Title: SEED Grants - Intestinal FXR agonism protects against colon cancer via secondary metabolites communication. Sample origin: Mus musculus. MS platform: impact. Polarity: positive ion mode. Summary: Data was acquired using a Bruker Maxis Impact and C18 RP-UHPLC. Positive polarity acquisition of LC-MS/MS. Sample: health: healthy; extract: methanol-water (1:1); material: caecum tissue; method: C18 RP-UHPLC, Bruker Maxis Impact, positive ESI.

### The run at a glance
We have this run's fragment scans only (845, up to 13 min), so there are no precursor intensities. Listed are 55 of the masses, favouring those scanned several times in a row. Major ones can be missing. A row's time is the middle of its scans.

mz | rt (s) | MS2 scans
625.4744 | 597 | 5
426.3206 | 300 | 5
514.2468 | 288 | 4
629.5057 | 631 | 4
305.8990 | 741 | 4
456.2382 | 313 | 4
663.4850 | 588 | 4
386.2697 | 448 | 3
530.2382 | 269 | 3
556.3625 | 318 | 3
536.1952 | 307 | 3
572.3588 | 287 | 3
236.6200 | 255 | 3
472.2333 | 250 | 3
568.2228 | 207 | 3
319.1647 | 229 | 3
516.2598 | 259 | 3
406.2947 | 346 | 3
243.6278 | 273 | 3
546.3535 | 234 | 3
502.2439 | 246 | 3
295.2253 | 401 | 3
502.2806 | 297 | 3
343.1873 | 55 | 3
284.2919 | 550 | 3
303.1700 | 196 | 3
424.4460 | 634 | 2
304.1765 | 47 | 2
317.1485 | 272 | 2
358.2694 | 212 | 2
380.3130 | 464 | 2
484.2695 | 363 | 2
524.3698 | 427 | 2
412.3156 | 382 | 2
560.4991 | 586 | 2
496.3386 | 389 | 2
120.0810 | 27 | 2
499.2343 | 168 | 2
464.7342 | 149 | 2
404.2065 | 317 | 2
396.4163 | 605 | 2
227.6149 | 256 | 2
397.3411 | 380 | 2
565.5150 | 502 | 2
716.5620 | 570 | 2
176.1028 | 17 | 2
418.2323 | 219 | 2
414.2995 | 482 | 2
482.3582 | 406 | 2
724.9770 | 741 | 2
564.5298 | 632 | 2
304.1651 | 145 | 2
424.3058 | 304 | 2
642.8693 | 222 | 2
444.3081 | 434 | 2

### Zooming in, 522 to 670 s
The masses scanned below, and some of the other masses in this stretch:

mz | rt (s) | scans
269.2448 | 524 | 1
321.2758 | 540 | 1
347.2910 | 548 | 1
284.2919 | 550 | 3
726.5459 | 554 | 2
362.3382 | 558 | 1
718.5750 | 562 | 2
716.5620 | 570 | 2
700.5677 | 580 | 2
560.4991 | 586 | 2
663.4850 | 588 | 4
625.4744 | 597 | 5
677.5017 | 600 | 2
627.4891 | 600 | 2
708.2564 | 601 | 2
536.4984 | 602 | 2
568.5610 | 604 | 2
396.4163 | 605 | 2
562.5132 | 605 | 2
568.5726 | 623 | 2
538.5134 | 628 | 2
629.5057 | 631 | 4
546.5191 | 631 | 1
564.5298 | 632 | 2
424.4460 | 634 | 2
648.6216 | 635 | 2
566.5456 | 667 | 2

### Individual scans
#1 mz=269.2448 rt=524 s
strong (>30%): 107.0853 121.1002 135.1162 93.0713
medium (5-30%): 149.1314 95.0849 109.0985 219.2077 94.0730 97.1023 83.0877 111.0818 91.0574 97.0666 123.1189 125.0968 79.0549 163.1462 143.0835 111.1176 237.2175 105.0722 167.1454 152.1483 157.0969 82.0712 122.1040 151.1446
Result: Likely the lipid FA 16:1 methyl ester (C17H32O2, [M+H]+). Estimated probability 0.72.
Annotated peaks:
  79.0549 C6H7+
  95.0849 C7H11+ loss of C10H22O2
  97.1023 C7H13+ loss of C10H20O2
  107.0853 C8H11+
  111.1176 C8H15+ loss of C9H18O2
  121.1002 C9H13+
  125.0968 C8H13O+ loss of C9H20O
  135.1162 C10H15+

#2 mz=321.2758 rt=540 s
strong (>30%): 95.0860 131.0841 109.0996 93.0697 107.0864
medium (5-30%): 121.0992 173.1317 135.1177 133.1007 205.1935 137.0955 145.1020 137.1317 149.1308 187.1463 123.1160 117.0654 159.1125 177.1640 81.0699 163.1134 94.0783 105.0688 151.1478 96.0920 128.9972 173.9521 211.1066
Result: Best ion formula, uncertain: C21H37O2+. Estimated probability 0.84.
Annotated peaks:
  81.0699 C6H9+
  93.0697 C7H9+
  95.0860 C7H11+
  105.0688 C8H9+
  107.0864 C8H11+
  109.0996 C8H13+
  121.0992 C9H13+
  123.1160 C9H15+ loss of C12H22O2
  131.0841 C10H11+
  133.1007 C10H13+ loss of C11H24O2
  135.1177 C10H15+ loss of C11H22O2
  137.0955 C9H13O+ loss of C12H24O
  137.1317 C10H17+ loss of C11H20O2
  145.1020 C11H13+
  149.1308 C11H17+ loss of C10H20O2
  151.1478 C11H19+ loss of C10H18O2
  173.1317 C13H17+
  177.1640 C13H21+ loss of C8H16O2
  205.1935 C15H25+ loss of C6H12O2

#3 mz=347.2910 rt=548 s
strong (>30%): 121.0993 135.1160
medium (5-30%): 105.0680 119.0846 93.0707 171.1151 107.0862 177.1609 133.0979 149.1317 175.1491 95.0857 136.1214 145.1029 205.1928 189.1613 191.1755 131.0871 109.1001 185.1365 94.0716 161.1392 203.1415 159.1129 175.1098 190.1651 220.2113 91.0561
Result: Best ion formula, uncertain: C23H39O2+. A better scan would help confirm this. Estimated probability 0.75.
Annotated peaks:
  93.0707 C7H9+
  95.0857 C7H11+
  105.0680 C8H9+
  107.0862 C8H11+
  109.1001 C8H13+
  119.0846 C9H11+
  121.0993 C9H13+
  135.1160 C10H15+
  149.1317 C11H17+ loss of C12H22O2
  171.1151 C13H15+
  175.1098 C12H15O+ loss of C11H24O
  175.1491 C13H19+ loss of C10H20O2
  203.1415 C14H19O+ loss of C9H20O
  205.1928 C15H25+ loss of C8H14O2

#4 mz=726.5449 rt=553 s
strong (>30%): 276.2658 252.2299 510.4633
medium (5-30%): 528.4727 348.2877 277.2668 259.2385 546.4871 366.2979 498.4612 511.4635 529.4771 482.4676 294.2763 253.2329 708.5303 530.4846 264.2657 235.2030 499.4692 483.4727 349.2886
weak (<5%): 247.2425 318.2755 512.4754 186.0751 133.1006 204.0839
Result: Likely the lipid HexCer 35:3;O3 (C41H75NO9, [M+H]+). Estimated probability 0.90.
Annotated peaks:
  235.2030 C16H27O+
  247.2425 C18H31+
  252.2299 C16H30NO+
  264.2657 C18H34N+
  276.2658 C19H34N+
  294.2763 C19H36NO+
  348.2877 C22H38NO2+
  366.2979 C22H40NO3+
  483.4727 C31H63O3+
  499.4692 C31H63O4+
  528.4727 C35H62NO2+ loss of C6H14O7
  546.4871 C35H64NO3+ loss of C6H12O6

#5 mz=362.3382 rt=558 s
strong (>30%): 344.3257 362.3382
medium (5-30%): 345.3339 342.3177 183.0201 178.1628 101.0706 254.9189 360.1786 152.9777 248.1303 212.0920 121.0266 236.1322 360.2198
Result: Best ion formula, uncertain: C22H45NNaO+. This ion alone may not settle the call. Estimated probability 0.74.
Annotated peaks:
  344.3257 C22H43NNa+ loss of H2O
  362.3382 precursor

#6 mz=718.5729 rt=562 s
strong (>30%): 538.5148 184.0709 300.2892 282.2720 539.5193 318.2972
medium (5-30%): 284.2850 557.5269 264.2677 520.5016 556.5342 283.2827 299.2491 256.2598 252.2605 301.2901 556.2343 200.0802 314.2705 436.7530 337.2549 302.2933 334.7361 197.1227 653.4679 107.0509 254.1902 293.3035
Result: Level 3: PC O-32:1 | C40H80NO7P | [M+H]+. Sum composition; the individual chains are not resolved.
Annotated peaks:
  254.1902 C18H24N+
  264.2677 C18H34N+
  300.2892 C18H38NO2+
  314.2705 C18H36NO3+
  318.2972 C18H40NO3+
  557.5269 C38H69O2+

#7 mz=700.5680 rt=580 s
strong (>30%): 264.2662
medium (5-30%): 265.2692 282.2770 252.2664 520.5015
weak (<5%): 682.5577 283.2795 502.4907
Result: Lipid: HexCer 18:1;O2/16:0 (C40H77NO8, [M+H]+).
Annotated peaks:
  252.2664 C17H34N+
  264.2662 C18H34N+
  282.2770 C18H36NO+

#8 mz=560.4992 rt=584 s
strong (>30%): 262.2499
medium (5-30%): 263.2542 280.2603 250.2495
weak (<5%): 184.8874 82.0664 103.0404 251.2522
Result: Likely formula C36H65NO3 ([M+H]+, ion C36H66NO3+). Estimated probability 0.95. Class: Sphingolipids.
Annotated peaks:
  262.2499 C18H32N+
  280.2603 C18H34NO+

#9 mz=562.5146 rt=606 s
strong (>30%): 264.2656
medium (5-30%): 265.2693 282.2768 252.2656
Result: Fragments are those of a ceramide. Mass fits Cer 18:1;O2/18:2, C36H67NO3, as [M+H]+.
Annotated peaks:
  252.2656 C17H34N+
  264.2656 C18H34N+
  282.2768 C18H36NO+

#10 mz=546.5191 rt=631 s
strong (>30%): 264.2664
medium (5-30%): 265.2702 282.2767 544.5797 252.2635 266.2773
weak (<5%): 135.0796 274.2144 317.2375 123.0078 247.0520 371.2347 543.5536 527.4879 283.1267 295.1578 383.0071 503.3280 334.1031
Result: Best ion formula, uncertain: C36H68NO2+. A better scan would help confirm this. Estimated probability 0.86.
Annotated peaks:
  135.0796 C9H11O+
  264.2664 C18H34N+
  274.2144 C18H28NO+
  282.2767 C18H36NO+

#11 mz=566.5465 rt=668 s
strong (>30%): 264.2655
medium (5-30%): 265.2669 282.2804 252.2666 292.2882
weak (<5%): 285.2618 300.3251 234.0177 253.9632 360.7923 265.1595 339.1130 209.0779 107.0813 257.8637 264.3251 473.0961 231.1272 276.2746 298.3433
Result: Level 3: Cer 18:1;O2/18:0 | C36H71NO3 | [M+H]+.
Annotated peaks:
  252.2666 C17H34N+
  264.2655 C18H34N+
  282.2804 C18H36NO+
  300.3251 C19H42NO+

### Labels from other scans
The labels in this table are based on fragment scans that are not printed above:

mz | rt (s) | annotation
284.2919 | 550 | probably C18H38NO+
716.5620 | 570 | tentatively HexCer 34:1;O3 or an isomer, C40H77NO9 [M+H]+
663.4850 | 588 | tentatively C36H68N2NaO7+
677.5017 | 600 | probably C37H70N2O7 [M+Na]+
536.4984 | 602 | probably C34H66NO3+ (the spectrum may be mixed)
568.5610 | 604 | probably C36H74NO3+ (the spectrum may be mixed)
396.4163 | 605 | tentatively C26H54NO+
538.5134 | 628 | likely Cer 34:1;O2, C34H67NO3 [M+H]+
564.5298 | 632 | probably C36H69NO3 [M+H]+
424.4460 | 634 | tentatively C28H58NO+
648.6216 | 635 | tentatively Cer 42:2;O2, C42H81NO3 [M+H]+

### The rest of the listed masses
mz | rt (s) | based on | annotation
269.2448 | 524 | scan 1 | likely FA 16:1 methyl ester, C17H32O2 [M+H]+
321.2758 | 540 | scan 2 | tentatively C21H37O2+
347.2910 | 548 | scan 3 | tentatively C23H39O2+
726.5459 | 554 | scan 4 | likely HexCer 35:3;O3, C41H75NO9 [M+H]+
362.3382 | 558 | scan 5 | tentatively C22H45NNaO+
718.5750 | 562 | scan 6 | PC O-32:1, C40H80NO7P [M+H]+
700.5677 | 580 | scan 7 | HexCer 18:1;O2/16:0, C40H77NO8 [M+H]+
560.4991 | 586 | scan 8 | probably C36H65NO3 [M+H]+
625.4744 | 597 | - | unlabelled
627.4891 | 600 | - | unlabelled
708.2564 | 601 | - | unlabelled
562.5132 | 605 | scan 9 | Cer 18:1;O2/18:2, C36H67NO3 [M+H]+
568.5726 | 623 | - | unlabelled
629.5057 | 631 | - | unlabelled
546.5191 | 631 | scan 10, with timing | probably [M+H-H2O]+ of the molecule that gives 564.5298 (C36H69NO3)
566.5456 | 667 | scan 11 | Cer 18:1;O2/18:0, C36H71NO3 [M+H]+

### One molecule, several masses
- At 632 s, 2 masses probably come from one molecule, C36H69NO3: 564.5298 [M+H]+ and 546.5191 [M+H-H2O]+.